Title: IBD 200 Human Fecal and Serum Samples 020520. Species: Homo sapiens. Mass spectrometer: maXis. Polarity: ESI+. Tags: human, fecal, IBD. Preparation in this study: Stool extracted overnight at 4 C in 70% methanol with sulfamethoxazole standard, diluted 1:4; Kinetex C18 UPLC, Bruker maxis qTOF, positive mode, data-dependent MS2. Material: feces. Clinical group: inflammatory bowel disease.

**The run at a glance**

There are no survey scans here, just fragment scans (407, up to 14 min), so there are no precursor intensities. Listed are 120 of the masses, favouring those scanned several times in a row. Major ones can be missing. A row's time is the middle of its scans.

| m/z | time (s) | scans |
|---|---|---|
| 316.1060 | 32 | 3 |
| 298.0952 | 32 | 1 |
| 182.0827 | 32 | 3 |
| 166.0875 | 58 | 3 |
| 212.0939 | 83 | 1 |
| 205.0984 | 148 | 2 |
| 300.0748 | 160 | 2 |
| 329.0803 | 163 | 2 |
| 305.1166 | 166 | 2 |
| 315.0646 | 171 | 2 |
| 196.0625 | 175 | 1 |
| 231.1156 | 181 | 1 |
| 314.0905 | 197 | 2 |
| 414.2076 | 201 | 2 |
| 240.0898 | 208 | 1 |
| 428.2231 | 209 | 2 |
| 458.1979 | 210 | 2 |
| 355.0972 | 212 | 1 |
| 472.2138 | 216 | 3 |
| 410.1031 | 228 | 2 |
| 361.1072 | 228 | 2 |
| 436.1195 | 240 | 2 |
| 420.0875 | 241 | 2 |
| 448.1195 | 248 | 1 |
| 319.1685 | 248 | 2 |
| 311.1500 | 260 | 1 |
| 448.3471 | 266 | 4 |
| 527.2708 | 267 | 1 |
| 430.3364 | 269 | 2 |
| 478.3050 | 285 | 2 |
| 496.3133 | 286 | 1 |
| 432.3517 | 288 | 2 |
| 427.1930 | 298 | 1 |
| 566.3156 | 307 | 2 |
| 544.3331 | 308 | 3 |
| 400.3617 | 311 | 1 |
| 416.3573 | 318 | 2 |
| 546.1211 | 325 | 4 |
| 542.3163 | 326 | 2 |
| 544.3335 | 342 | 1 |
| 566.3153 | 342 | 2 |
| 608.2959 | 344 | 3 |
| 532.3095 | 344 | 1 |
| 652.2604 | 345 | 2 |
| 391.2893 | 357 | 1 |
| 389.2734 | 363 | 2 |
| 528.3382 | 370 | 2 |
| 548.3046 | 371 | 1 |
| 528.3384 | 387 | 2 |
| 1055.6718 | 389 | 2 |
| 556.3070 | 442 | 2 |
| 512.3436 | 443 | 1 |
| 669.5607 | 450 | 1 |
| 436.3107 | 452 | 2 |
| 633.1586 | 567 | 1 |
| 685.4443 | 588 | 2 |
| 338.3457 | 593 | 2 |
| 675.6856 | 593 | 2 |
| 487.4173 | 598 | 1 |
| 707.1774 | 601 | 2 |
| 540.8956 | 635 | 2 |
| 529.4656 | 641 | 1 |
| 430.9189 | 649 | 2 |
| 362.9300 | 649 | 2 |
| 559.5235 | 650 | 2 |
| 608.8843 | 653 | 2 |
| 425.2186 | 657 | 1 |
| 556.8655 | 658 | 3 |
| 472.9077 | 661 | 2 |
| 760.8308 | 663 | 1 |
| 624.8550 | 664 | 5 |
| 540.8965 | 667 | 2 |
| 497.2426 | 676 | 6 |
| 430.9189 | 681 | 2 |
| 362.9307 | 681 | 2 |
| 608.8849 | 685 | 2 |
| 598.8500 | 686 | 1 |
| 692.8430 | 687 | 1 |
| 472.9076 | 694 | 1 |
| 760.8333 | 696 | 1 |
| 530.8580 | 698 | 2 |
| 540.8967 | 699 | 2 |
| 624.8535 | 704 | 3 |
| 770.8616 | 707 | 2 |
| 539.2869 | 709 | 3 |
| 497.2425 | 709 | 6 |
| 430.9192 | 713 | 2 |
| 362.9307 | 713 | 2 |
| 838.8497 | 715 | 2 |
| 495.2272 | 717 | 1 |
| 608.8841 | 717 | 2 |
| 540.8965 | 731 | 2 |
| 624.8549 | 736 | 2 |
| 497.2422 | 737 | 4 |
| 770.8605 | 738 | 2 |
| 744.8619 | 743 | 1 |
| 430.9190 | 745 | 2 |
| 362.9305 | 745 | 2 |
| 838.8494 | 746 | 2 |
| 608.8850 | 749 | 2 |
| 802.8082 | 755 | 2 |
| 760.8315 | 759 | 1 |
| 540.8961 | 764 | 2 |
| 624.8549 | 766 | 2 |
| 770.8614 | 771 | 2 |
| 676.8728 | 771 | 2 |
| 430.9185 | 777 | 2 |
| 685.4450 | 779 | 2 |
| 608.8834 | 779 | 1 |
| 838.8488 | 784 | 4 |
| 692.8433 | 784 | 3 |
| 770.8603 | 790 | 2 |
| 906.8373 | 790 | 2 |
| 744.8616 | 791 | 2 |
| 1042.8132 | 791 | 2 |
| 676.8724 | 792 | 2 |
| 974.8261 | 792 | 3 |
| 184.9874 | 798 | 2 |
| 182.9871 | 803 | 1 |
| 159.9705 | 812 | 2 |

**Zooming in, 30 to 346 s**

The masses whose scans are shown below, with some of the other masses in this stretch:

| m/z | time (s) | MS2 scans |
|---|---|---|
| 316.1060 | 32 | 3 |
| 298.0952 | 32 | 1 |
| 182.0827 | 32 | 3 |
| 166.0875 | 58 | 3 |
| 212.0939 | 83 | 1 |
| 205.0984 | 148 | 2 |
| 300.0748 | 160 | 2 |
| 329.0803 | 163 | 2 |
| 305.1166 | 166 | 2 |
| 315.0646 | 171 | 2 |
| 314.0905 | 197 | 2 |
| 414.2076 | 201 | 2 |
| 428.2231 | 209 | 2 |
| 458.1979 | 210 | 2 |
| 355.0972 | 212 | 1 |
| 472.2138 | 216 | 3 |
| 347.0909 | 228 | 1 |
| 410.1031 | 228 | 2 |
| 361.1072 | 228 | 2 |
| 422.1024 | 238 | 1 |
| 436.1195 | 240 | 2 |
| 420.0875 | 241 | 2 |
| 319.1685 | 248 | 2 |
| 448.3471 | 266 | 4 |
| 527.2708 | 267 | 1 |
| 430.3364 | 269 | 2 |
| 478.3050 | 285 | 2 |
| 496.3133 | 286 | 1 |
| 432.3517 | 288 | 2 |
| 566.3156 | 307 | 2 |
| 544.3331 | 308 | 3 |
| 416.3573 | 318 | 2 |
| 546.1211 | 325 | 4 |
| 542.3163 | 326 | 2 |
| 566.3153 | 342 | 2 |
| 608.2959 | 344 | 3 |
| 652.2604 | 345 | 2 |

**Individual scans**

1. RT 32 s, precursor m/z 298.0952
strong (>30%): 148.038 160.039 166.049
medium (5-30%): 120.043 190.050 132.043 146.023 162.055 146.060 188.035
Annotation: Likely calcium adduct ion: CaC12H20NO5+. Confidence 0.56.

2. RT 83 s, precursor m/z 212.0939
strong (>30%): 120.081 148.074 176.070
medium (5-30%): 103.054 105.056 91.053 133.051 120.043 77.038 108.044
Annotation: Tentative composition C10H14NO4+. A better scan would help confirm this. Confidence 0.57.
Peak assignments:
  77.038 C6H5+
  91.053 C7H7+
  103.054 C8H7+
  105.056 C4H9O3+
  108.044 C6H6NO+
  120.043 C7H6NO+ loss of C3H8O3
  120.081 C8H10N+ loss of C2H4O4
  133.051 C5H9O4+ loss of C5H5N
  148.074 C9H10NO+ loss of CH2O2 + H2O
  176.070 C10H10NO2+ loss of 2 H2O

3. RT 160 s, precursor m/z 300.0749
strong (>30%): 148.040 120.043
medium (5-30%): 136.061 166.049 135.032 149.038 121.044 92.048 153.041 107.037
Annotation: Tentative composition C12H14NO8+. A better scan would help confirm this. Confidence 0.65.
Peak assignments:
  92.048 C6H6N+
  120.043 C7H6NO+
  136.061 C4H10NO4+
  148.040 C8H6NO2+
  153.041 C4H9O6+
  166.049 C8H8NO3+

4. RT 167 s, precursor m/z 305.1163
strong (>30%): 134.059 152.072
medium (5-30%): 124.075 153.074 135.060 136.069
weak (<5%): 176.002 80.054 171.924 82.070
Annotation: Tentative composition C15H17N2O5+. A better scan would help confirm this. Confidence 0.62.
Peak assignments:
  124.075 C7H10NO+
  134.059 C8H8NO+
  152.072 C8H10NO2+

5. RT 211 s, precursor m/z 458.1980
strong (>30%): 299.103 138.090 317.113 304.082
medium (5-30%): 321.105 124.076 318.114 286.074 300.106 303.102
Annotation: Tentative composition C23H28N3O7+. Confidence 0.82.
Peak assignments:
  124.076 C7H10NO+
  138.090 C8H12NO+
  303.102 C20H15O3+
  304.082 C15H14NO6+
  317.113 C16H17N2O5+
  321.105 C15H17N2O6+

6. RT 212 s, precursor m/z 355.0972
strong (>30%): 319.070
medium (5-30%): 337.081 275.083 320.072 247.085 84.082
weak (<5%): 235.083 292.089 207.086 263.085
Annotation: Tentative composition C18H15N2O6+. Confidence 0.65.
Peak assignments:
  247.085 C16H11N2O+
  275.083 C17H11N2O2+ loss of CH4O4
  319.070 C18H11N2O4+ loss of 2 H2O
  337.081 C18H13N2O5+ loss of H2O

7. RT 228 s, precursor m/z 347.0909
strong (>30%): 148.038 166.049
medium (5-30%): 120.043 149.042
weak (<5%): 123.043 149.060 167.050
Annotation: C16H15N2O7+; most likely C16H14N2O7 as [M+H]+. No structure assigned. A better scan would help confirm this. Confidence 0.71.
Peak assignments:
  120.043 C7H6NO+
  123.043 C7H7O2+
  148.038 C8H6NO2+
  166.049 C8H8NO3+

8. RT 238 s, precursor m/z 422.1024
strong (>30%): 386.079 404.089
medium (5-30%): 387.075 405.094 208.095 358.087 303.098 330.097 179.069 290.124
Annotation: Tentative composition C21H16N3O7+. Confidence 0.66.
Peak assignments:
  386.079 C21H12N3O5+ loss of 2 H2O
  404.089 C21H14N3O6+ loss of H2O

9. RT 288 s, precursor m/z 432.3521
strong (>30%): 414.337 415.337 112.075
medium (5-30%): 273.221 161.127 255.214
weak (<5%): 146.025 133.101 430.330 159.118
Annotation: Tentatively CC1CNC2C(C)C3C(CC4C5CCC6CC(O)CCC6(C)C5CCC43C)OC2(O)C1 or a related isomer (C27H45NO3, [M+H]+). Confidence 0.51. Class: Steroids and steroid derivatives.
Possible structures for C27H45NO3 [M+H]+ (probability):
  CC1CNC2C(C)C3C(CC4C5CCC6CC(O)CCC6(C)C5CCC43C)OC2(O)C1 0.35
  CC1CNC2(CC1O)OC1CC3C4CCC5CC(O)CCC5(C)C4CCC3(C)C1C2C 0.06
  Peimine, CC1CCC2N(C1)CC1C3CC4C(CC(O)C5CC(O)CCC54C)C3CCC1C2(C)O 0.03
  not listed 0.56
Peak assignments:
  112.075 C6H10NO+
  255.214 C19H27+
  273.221 C19H29O+
  414.337 C27H44NO2+ loss of H2O

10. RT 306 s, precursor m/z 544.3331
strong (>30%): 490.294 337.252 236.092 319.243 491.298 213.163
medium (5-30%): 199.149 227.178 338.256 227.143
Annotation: C31H46NO7+; most likely C31H45NO7 as [M+H]+. No structure assigned. Confidence 0.82. Class: Steroids and steroid derivatives. A better scan would help confirm this.
Possible structures for C31H45NO7 [M+H]+ (probability):
  CC(CCC(=O)Nc1ccc(O)c(C(=O)O)c1)C1CCC2C3C(O)CC4CC(O)CCC4(C)C3CC(O)C12C (in silico) 0.15
  not listed 0.85
Peak assignments:
  199.149 C15H19+
  213.163 C16H21+
  227.143 C16H19O+
  227.178 C17H23+
  236.092 C12H14NO4+
  319.243 C24H31+
  337.252 C24H33O+
  490.294 C31H40NO4+ loss of 3 H2O

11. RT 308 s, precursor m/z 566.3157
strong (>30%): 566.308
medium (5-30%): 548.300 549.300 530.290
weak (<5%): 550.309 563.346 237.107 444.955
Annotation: Appears at about the same time as scan 10, and the two masses fit one molecule, C31H45NO7, as [M+H]+ there and [M+Na]+ here. The ion is then C31H45NNaO7+.
Possible structures for C31H45NO7 [M+Na]+ (probability):
  CC(CCC(=O)Nc1ccc(O)c(C(=O)O)c1)C1CCC2C3C(O)CC4CC(O)CCC4(C)C3CC(O)C12C (in silico) 0.12
  CC(CCC(=O)Nc1ccc(C(=O)O)c(O)c1)C1CCC2C3C(O)CC4CC(O)CCC4(C)C3CC(O)C12C (in silico) 0.04
  not listed 0.84
Peak assignments:
  548.300 C31H43NNaO6+ loss of H2O
  566.308 C31H45NNaO7+ precursor

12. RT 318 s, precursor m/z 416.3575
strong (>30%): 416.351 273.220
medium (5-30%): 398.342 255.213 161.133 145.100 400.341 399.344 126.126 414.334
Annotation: [M+H]+ of C27H45NO2, probably Tomatidine, CC1CCC2(NC1)OC1CC3C4CCC5CC(O)CCC5(C)C4CCC3(C)C1C2C. Confidence 0.88. Class: Steroids and steroid derivatives.
Possible structures for C27H45NO2 [M+H]+ (probability):
  Tomatidine, CC1CCC2(NC1)OC1CC3C4CCC5CC(O)CCC5(C)C4CCC3(C)C1C2C 0.88
  not listed 0.12
Peak assignments:
  126.126 C8H16N+
  145.100 C11H13+
  161.133 C12H17+
  255.213 C19H27+
  273.220 C19H29O+
  398.342 C27H44NO+ loss of H2O
  416.351 C27H46NO2+ precursor

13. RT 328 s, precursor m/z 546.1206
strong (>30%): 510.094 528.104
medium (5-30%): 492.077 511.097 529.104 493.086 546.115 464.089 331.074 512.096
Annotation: C27H20N3O10+; most likely C27H19N3O10 as [M+H]+. No structure assigned. Confidence 0.87.
Possible structures for C27H19N3O10 [M+H]+ (probability):
  O=C(O)c1cc(N=C2C=C(Nc3ccc(O)c(C(=O)O)c3)C(=Nc3ccc(O)c(C(=O)O)c3)C=C2O)ccc1O 0.16
  not listed 0.84
Peak assignments:
  464.089 C26H14N3O6+
  492.077 C27H14N3O7+ loss of 3 H2O
  493.086 C24H17N2O10+ loss of C3H3N
  510.094 C27H16N3O8+ loss of 2 H2O
  528.104 C27H18N3O9+ loss of H2O
  546.115 C27H20N3O10+ precursor

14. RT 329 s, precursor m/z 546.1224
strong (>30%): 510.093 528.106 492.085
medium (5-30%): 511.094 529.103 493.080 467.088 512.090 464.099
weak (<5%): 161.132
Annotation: C27H20N3O10+; most likely C27H19N3O10 as [M+H]+. No structure assigned. Confidence 0.87.
Possible structures for C27H19N3O10 [M+H]+ (probability):
  O=C(O)c1cc(N=C2C=C(Nc3ccc(O)c(C(=O)O)c3)C(=Nc3ccc(O)c(C(=O)O)c3)C=C2O)ccc1O 0.16
  not listed 0.84
Peak assignments:
  464.099 C24H18NO9+ loss of C3H2N2O
  467.088 C26H15N2O7+ loss of CH5NO3
  492.085 C27H14N3O7+ loss of 3 H2O
  510.093 C27H16N3O8+ loss of 2 H2O
  528.106 C27H18N3O9+ loss of H2O

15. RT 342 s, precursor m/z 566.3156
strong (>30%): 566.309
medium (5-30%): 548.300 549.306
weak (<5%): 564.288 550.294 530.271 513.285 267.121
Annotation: C31H45NNaO7+; most likely C31H45NO7 as [M+Na]+. No structure assigned. A better scan would help confirm this. Confidence 0.74.
Possible structures for C31H45NO7 [M+Na]+ (probability):
  CC(CCC(=O)Nc1ccc(O)c(C(=O)O)c1)C1CCC2C3C(O)CC4CC(O)CCC4(C)C3CC(O)C12C (in silico) 0.12
  not listed 0.88
Peak assignments:
  548.300 C31H43NNaO6+ loss of H2O
  566.309 C31H45NNaO7+ precursor

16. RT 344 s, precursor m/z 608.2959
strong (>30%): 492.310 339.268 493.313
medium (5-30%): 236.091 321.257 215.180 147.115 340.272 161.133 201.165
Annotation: C31H46NO9S+; most likely C31H45NO9S as [M+H]+. No structure assigned. Confidence 0.81.
Possible structures for C31H45NO9S [M+H]+ (probability):
  CC(CCC(=O)Nc1ccc(O)c(C(=O)O)c1)C1CCC2C3CCC4CC(OS(=O)(=O)O)CCC4(C)C3CC(O)C12C (in silico) 0.22
  not listed 0.78
Peak assignments:
  147.115 C11H15+
  161.133 C12H17+
  201.165 C15H21+
  236.091 C12H14NO4+
  321.257 C24H33+
  492.310 C28H46NO4S+

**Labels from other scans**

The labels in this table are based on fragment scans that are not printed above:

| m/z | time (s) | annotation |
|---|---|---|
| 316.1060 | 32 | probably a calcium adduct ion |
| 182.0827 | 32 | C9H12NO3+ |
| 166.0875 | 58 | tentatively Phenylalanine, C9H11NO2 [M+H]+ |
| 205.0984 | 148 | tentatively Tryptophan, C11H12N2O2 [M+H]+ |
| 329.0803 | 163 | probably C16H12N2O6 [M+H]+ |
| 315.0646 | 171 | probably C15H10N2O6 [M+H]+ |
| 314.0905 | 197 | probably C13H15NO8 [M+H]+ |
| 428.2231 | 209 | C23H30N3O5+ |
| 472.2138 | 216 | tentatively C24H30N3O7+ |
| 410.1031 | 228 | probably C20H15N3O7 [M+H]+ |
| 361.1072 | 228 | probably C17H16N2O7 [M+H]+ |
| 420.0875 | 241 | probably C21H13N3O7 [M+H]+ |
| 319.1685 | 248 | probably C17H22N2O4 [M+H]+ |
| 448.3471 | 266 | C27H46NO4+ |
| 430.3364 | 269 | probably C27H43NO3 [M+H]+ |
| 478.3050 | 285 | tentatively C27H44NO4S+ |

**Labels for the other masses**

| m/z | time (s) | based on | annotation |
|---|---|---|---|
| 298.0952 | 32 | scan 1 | probably a calcium adduct ion |
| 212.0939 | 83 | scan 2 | tentatively C10H14NO4+ |
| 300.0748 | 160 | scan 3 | tentatively C12H14NO8+ |
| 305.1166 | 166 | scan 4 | tentatively C15H17N2O5+ |
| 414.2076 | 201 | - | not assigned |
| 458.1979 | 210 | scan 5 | tentatively C23H28N3O7+ |
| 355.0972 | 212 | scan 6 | tentatively C18H15N2O6+ |
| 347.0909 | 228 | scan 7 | probably C16H14N2O7 [M+H]+ |
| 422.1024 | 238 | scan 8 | tentatively C21H16N3O7+ |
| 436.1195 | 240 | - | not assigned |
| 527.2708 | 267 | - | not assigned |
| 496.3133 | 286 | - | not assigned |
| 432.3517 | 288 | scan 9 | tentatively CC1CNC2C(C)C3C(CC4C5CCC6CC(O)CCC6(C)C5CCC43C)OC2(O)C1 or an isomer, C27H45NO3 [M+H]+ |
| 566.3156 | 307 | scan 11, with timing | probably [M+Na]+ of the molecule that gives 544.3331 (C31H45NO7) |
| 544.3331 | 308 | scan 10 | probably C31H45NO7 [M+H]+ |
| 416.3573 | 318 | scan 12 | likely Tomatidine, C27H45NO2 [M+H]+ |
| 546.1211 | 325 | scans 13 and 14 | probably C27H19N3O10 [M+H]+ |
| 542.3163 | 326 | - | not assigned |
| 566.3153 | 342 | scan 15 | probably C31H45NO7 [M+Na]+ |
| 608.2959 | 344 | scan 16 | probably C31H45NO9S [M+H]+ |
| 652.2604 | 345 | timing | probably [M+2Na-H]+ of the molecule that gives 608.2959 (C31H45NO9S) |

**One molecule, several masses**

- At 308 s, 2 masses probably come from one molecule, C31H45NO7: 544.3331 [M+H]+ and 566.3156 [M+Na]+.
- At 344 s, 2 masses probably come from one molecule, C31H45NO9S: 608.2959 [M+H]+ and 652.2604 [M+2Na-H]+.